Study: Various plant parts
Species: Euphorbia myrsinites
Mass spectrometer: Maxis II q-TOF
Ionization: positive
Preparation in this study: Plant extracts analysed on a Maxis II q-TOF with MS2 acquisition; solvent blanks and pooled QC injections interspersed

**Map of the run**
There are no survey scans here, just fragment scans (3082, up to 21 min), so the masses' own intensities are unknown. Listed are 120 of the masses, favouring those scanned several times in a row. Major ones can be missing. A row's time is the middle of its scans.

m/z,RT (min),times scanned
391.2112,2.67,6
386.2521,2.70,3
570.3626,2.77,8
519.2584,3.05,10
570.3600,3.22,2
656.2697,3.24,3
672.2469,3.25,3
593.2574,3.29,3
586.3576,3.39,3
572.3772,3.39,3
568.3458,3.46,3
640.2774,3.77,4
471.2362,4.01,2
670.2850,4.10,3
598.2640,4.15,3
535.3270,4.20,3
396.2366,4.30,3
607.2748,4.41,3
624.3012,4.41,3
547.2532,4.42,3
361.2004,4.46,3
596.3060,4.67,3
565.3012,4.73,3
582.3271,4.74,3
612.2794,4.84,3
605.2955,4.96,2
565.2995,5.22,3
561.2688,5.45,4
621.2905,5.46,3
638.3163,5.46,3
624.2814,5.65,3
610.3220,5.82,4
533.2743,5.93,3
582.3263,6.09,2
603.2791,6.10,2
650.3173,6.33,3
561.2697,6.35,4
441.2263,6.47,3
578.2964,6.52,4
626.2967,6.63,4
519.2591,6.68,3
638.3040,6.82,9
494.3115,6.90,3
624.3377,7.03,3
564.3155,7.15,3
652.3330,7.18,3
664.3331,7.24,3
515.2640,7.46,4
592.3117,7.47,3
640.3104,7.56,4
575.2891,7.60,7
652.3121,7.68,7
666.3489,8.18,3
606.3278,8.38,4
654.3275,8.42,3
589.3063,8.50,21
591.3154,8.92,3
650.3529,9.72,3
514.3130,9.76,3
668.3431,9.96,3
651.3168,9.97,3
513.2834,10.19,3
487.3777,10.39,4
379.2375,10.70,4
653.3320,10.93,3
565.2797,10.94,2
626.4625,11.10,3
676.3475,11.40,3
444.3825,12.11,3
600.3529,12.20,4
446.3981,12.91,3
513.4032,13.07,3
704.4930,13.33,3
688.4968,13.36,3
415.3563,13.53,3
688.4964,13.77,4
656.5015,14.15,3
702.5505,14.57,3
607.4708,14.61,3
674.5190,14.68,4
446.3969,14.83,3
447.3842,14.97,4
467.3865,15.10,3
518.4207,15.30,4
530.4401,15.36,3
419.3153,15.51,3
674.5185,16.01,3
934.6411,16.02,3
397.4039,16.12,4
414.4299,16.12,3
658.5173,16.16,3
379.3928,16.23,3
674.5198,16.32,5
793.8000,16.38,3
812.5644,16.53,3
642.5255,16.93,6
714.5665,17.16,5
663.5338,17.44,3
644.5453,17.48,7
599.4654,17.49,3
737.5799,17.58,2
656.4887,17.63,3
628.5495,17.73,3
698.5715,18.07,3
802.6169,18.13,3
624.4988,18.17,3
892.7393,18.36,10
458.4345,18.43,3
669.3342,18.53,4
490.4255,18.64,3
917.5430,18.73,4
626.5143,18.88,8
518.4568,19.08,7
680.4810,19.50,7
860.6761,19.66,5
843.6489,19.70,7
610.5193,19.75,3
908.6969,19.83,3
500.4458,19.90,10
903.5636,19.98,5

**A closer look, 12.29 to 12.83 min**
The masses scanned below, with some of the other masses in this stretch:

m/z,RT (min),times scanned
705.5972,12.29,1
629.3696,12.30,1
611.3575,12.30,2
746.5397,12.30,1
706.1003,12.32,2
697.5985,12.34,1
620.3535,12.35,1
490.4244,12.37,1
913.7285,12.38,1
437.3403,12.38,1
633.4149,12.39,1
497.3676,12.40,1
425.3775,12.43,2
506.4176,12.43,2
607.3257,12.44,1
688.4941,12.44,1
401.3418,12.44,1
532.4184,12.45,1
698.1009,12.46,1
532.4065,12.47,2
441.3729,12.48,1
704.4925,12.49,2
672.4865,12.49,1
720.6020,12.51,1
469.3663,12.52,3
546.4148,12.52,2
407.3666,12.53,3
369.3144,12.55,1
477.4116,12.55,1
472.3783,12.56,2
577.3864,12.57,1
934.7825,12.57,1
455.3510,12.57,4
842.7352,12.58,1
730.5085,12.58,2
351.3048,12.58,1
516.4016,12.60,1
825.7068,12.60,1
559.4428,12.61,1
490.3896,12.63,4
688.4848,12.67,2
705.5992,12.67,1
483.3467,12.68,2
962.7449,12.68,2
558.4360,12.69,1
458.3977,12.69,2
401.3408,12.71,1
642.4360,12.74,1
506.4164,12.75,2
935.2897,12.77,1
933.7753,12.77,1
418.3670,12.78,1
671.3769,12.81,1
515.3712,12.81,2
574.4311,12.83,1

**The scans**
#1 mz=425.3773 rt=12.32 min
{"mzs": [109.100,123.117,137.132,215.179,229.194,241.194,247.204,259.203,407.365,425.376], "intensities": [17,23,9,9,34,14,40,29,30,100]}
The ion is C30H49O+.
Peaks:
- 425.376 C30H49O+ precursor
- 407.365 C30H47+ (loss of H2O)
- 259.203 C18H27O+ (loss of C12H22)
- 247.204 C17H27O+ (loss of C13H22)
- 241.194 C18H25+ (loss of C12H24O)
- 229.194 C17H25+ (loss of C13H24O)
- 215.179 C16H23+
- 137.132 C10H17+
- 123.117 C9H15+
- 109.100 C8H13+

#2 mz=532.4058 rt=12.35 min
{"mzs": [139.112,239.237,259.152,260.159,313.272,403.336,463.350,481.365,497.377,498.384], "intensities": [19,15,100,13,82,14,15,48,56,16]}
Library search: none. No confident formula. By mass alone: 139.112 C9H15O+.

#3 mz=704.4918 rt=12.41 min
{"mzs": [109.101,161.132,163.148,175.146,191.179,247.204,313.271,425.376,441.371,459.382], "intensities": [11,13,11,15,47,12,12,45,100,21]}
C37H70NO11+; most likely C37H66O11 as [M+NH4]+. No structure assigned.

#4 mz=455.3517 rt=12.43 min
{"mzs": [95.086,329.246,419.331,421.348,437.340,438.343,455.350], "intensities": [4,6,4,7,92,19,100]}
The ion is C30H47O3+.
Peaks:
- 455.350 C30H47O3+ precursor
- 437.340 C30H45O2+ (loss of H2O)
- 419.331 C30H43O+ (loss of 2 H2O)
- 329.246 C22H33O2+ (loss of C8H14O)
- 95.086 C7H11+

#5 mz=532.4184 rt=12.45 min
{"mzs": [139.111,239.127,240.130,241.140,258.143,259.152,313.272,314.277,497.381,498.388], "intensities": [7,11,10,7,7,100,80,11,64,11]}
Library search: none. Candidate ion formulas, none certain: C29H58NO7+ 0.37. Neutral losses: H2O + NH3 to 497.381.

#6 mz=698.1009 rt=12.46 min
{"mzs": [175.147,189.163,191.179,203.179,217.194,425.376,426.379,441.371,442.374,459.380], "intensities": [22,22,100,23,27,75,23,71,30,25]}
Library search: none. No confident formula.

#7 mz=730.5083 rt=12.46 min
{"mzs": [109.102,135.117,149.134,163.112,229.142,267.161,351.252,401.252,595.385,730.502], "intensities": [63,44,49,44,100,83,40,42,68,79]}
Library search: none. No confident formula. By mass alone: 135.117 C10H15+, 109.102 C8H13+.

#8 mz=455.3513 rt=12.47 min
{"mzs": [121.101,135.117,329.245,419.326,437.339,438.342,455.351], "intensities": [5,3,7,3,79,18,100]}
The ion is C30H47O3+.
Peaks:
- 455.351 C30H47O3+ precursor
- 437.339 C30H45O2+ (loss of H2O)
- 329.245 C22H33O2+ (loss of C8H14O)
- 135.117 C10H15+

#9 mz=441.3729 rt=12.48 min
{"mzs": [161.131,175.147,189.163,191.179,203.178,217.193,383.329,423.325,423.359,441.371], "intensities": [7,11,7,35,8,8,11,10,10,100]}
The ion is C30H49O2+. Class: Prenol lipids.
Peaks:
- 441.371 C30H49O2+ precursor
- 423.359 C30H47O+ (loss of H2O)
- 383.329 C27H43O+ (loss of C3H6O)
- 217.193 C16H25+
- 203.178 C15H23+
- 191.179 C14H23+
- 189.163 C14H21+
- 175.147 C13H19+

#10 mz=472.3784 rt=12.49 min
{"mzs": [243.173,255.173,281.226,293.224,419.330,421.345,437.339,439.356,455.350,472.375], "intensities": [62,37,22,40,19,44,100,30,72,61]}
The ion is C30H50NO3+.
Peaks:
- 472.375 C30H50NO3+ precursor
- 455.350 C30H47O3+ (loss of NH3)
- 437.339 C30H45O2+ (loss of H2O + NH3)
- 419.330 C30H43O+ (loss of 2 H2O + NH3)
- 281.226 C21H29+ (loss of C9H21NO3)
- 255.173 C18H23O+
- 243.173 C17H23O+

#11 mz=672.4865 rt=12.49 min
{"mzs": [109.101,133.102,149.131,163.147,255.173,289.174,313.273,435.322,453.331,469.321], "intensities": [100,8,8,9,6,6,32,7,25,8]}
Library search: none. No confident formula. By mass alone: 163.147 C12H19+, 109.101 C8H13+.

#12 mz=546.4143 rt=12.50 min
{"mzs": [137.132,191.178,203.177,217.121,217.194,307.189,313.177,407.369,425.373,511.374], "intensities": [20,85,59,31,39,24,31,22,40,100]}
C33H56NO5+; most likely C33H52O5 as [M+NH4]+. No structure assigned.
Peaks:
- 511.374 C33H51O4+ (loss of H2O + NH3)
- 307.189 C18H27O4+
- 217.194 C16H25+
- 217.121 C14H17O2+
- 203.177 C15H23+
- 191.178 C14H23+
- 137.132 C10H17+

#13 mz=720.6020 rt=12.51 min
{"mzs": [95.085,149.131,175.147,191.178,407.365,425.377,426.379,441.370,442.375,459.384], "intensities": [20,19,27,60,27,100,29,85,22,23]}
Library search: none. No confident formula. By mass alone: 95.085 C7H11+.

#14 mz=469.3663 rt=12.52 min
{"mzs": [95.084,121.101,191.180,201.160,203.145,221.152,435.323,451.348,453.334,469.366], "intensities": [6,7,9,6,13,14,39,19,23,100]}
The ion is C31H49O3+.
Peaks:
- 469.366 C31H49O3+ precursor
- 453.334 C30H45O3+ (loss of CH4)
- 435.323 C30H43O2+
- 221.152 C14H21O2+

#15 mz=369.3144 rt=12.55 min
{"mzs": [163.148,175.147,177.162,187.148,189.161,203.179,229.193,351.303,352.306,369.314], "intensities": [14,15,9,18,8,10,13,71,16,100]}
The ion is C26H41O+.
Peaks:
- 369.314 C26H41O+ precursor
- 351.303 C26H39+ (loss of H2O)
- 229.193 C17H25+ (loss of C9H16O)
- 203.179 C15H23+ (loss of C11H18O)
- 187.148 C14H19+ (loss of C12H22O)
- 177.162 C13H21+ (loss of C13H20O)
- 175.147 C13H19+ (loss of C13H22O)
- 163.148 C12H19+

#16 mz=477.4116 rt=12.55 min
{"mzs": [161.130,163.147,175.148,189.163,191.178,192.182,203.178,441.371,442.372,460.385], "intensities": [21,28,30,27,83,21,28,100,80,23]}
C30H54NO3+; most likely C30H50O3 as [M+NH4]+. No structure assigned. The selected precursor is its M+1 isotope peak.

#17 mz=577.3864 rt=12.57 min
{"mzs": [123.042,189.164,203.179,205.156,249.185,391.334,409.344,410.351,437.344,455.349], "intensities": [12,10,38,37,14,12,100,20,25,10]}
C37H53O5+; most likely C37H52O5 as [M+H]+. No structure assigned.
Peaks:
- 455.349 C30H47O3+ (loss of C7H6O2)
- 410.351 C29H46O+•
- 409.344 C29H45O+ (loss of C8H8O4)
- 391.334 C29H43+ (loss of C8H10O5)
- 249.185 C16H25O2+
- 203.179 C15H23+

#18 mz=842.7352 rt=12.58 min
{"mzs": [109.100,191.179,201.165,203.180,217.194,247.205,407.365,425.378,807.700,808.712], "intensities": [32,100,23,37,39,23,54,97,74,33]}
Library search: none. No confident formula. Neutral losses: H2O + NH3 to 807.700.

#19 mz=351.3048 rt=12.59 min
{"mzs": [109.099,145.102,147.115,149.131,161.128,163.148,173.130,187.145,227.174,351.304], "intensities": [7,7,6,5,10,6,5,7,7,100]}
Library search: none. No confident formula. By mass alone: 163.148 C12H19+.

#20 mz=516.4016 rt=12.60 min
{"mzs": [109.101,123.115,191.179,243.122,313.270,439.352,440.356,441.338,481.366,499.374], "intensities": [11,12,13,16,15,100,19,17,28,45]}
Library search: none. Candidate ion formulas, none certain: C32H54NO4+ 0.49; C27H54N3O6+ 0.18. Neutral losses: NH3 to 499.374. By mass alone: 123.115 C9H15+, 109.101 C8H13+.

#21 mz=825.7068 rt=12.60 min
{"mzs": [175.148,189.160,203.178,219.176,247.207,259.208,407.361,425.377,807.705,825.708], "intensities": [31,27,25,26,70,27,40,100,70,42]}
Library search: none. No confident formula.

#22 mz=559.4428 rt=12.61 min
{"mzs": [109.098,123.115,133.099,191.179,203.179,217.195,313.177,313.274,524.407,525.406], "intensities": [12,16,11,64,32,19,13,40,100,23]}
Best ion formula, uncertain: C34H59N2O4+. This scan alone may not settle the call.
Peaks:
- 525.406 C33H53N2O3+
- 524.407 C34H54NO3+ (loss of H2O + NH3)
- 217.195 C16H25+
- 203.179 C15H23+
- 191.179 C14H23+
- 123.115 C9H15+

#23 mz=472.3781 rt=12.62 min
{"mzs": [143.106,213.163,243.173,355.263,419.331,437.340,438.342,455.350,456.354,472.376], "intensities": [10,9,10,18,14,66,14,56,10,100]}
Best ion formula, uncertain: C30H50NO3+.
Peaks:
- 472.376 C30H50NO3+ precursor
- 455.350 C30H47O3+ (loss of NH3)
- 437.340 C30H45O2+ (loss of H2O + NH3)
- 419.331 C30H43O+ (loss of 2 H2O + NH3)
- 355.263 C24H35O2+ (loss of C6H15NO)
- 243.173 C17H23O+
- 213.163 C16H21+
- 143.106 C8H15O2+

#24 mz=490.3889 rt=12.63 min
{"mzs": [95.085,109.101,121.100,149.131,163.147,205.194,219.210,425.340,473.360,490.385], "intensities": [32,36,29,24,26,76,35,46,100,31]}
The ion is C30H52NO4+.
Peaks:
- 490.385 C30H52NO4+ precursor
- 473.360 C30H49O4+ (loss of NH3)
- 425.340 C29H45O2+
- 219.210 C16H27+
- 205.194 C15H25+
- 163.147 C12H19+
- 109.101 C8H13+
- 95.085 C7H11+

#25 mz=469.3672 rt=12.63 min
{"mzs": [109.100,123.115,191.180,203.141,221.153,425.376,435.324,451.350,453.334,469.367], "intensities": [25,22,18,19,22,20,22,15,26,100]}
The ion is C31H49O3+.

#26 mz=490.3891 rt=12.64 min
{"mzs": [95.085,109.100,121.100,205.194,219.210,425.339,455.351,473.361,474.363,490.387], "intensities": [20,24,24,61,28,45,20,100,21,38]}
The ion is C30H52NO4+.
Peaks:
- 490.387 C30H52NO4+ precursor
- 473.361 C30H49O4+ (loss of NH3)
- 455.351 C30H47O3+ (loss of H2O + NH3)
- 425.339 C29H45O2+
- 219.210 C16H27+
- 205.194 C15H25+
- 109.100 C8H13+
- 95.085 C7H11+

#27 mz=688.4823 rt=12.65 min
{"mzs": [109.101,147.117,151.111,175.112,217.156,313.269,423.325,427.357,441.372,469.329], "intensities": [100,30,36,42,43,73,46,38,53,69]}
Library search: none. No confident formula. By mass alone: 147.117 C11H15+, 109.101 C8H13+.

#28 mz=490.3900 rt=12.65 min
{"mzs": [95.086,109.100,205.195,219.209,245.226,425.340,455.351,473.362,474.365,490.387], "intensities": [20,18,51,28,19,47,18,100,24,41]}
C30H52NO4+; most likely C30H48O4 as [M+NH4]+. No structure assigned.
Peaks:
- 490.387 C30H52NO4+ precursor
- 473.362 C30H49O4+ (loss of NH3)
- 455.351 C30H47O3+ (loss of H2O + NH3)
- 425.340 C29H45O2+
- 245.226 C18H29+
- 219.209 C16H27+
- 205.195 C15H25+
- 109.100 C8H13+
- 95.086 C7H11+

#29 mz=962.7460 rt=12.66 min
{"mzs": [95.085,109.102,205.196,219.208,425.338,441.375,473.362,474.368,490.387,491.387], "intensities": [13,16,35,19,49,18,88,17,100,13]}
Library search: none. No confident formula. By mass alone: 95.085 C7H11+.

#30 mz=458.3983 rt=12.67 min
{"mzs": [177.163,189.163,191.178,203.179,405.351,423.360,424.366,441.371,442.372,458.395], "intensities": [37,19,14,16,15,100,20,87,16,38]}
The ion is C30H52NO2+.
Peaks:
- 458.395 C30H52NO2+ precursor
- 441.371 C30H49O2+ (loss of NH3)
- 423.360 C30H47O+ (loss of H2O + NH3)
- 405.351 C30H45+ (loss of 2 H2O + NH3)
- 203.179 C15H23+
- 191.178 C14H23+
- 189.163 C14H21+
- 177.163 C13H21+

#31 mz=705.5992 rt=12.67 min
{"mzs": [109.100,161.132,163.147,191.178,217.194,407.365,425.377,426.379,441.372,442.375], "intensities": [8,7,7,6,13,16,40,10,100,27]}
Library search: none. No confident formula. By mass alone: 163.147 C12H19+, 109.100 C8H13+.

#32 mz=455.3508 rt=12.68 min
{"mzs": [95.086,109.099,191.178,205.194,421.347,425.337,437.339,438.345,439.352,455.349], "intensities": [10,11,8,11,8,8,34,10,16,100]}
C30H47O3+; most likely C30H46O3 as [M+H]+. No structure assigned.

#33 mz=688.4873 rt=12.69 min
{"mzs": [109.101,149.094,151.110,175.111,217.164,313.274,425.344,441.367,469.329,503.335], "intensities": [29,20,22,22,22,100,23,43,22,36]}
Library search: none. No confident formula. By mass alone: 109.101 C8H13+.

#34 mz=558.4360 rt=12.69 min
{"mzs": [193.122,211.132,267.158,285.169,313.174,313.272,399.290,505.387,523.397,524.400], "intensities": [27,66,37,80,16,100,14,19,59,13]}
Best ion formula, uncertain: C31H60NO7+.
Peaks:
- 523.397 C31H55O6+ (loss of H2O + NH3)
- 505.387 C31H53O5+ (loss of 2 H2O + NH3)
- 313.272 C19H37O3+
- 285.169 C15H25O5+
- 267.158 C15H23O4+
- 211.132 C12H19O3+
- 193.122 C12H17O2+

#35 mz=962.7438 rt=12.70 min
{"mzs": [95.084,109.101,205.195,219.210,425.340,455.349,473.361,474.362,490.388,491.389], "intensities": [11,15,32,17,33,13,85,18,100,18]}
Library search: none. No confident formula. By mass alone: 109.101 C8H13+, 95.084 C7H11+.

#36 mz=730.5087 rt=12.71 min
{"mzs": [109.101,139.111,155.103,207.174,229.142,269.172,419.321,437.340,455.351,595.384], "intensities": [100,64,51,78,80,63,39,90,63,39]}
The ion is C39H72NO11+. This scan alone may not settle the call.

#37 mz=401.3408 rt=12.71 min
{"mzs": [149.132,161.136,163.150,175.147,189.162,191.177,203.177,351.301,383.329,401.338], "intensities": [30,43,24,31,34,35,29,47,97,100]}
The ion is C27H45O2+.
Peaks:
- 401.338 C27H45O2+ precursor
- 383.329 C27H43O+ (loss of H2O)
- 351.301 C26H39+
- 189.162 C14H21+
- 175.147 C13H19+

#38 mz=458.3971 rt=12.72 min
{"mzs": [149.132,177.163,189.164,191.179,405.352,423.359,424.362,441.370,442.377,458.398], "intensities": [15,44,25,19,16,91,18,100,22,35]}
C30H52NO2+; most likely C30H48O2 as [M+NH4]+. No structure assigned.
Peaks:
- 458.398 C30H52NO2+ precursor
- 442.377 C30H50O2+•
- 441.370 C30H49O2+ (loss of NH3)
- 423.359 C30H47O+ (loss of H2O + NH3)
- 405.352 C30H45+ (loss of 2 H2O + NH3)
- 191.179 C14H23+
- 189.164 C14H21+
- 177.163 C13H21+

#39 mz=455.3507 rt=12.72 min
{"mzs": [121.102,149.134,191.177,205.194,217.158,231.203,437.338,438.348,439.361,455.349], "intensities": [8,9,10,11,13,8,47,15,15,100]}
Best ion formula, uncertain: C30H47O3+. This scan alone may not settle the call.

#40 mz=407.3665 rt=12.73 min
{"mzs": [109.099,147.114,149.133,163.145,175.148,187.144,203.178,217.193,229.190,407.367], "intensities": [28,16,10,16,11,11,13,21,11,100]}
The ion is C30H47+. This scan alone may not settle the call.

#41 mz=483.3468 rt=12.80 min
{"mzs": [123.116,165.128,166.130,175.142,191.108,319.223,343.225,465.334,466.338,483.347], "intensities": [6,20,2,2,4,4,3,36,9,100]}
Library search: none. No confident formula. Neutral losses: H2O to 465.334. By mass alone: 123.116 C9H15+.

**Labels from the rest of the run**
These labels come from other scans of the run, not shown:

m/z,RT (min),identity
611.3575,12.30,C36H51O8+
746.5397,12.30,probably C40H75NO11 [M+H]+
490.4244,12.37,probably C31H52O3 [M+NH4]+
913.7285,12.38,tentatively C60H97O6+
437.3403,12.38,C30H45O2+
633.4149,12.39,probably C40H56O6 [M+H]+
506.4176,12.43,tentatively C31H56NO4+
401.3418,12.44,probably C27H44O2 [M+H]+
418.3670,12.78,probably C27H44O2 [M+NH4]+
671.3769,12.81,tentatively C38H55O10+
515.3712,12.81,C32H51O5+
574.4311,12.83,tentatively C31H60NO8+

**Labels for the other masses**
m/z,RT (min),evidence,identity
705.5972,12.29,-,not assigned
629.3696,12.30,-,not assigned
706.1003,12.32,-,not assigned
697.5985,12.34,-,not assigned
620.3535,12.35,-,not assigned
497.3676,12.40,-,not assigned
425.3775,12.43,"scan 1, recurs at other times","C30H49O+ (perhaps background, or a peak's tail)"
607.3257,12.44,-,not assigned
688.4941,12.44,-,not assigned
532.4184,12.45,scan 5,not assigned
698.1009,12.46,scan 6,not assigned
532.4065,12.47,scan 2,not assigned
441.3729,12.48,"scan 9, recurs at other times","C30H49O2+ (perhaps background, or a peak's tail)"
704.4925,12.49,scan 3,probably C37H66O11 [M+NH4]+
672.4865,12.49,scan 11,not assigned
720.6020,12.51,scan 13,not assigned
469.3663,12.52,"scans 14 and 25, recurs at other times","C31H49O3+ (perhaps background, or a peak's tail)"
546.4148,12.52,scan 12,probably C33H52O5 [M+NH4]+
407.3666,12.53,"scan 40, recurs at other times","probably C30H47+ (perhaps background, or a peak's tail)"
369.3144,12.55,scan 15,C26H41O+
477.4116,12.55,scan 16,perhaps an isotope peak of C30H54NO3+
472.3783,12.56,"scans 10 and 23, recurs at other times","C30H50NO3+ (perhaps background, or a peak's tail)"
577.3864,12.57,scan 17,probably C37H52O5 [M+H]+
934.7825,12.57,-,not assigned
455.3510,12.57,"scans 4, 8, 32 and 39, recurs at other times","probably C30H46O3 [M+H]+ (perhaps background, or a peak's tail)"
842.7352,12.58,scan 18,not assigned
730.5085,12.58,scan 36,probably C39H72NO11+
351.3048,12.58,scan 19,not assigned
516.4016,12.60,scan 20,not assigned
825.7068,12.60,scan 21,not assigned
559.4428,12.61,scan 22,tentatively C34H59N2O4+
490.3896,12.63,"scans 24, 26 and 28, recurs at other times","probably C30H48O4 [M+NH4]+ (perhaps background, or a peak's tail)"
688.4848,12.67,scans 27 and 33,not assigned
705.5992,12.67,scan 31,not assigned
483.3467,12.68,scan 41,not assigned
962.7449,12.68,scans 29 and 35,not assigned
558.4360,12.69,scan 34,tentatively C31H60NO7+
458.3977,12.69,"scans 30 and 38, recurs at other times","probably C30H48O2 [M+NH4]+ (perhaps background, or a peak's tail)"
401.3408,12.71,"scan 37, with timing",probably [M+H]+ of the molecule that gives 418.3670 (C27H44O2)
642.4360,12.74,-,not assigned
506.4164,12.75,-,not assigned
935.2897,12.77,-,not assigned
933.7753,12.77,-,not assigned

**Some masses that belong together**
- At 12.78 min, 2 masses probably come from one molecule, C27H44O2: 418.3670 [M+NH4]+ and 401.3408 [M+H]+.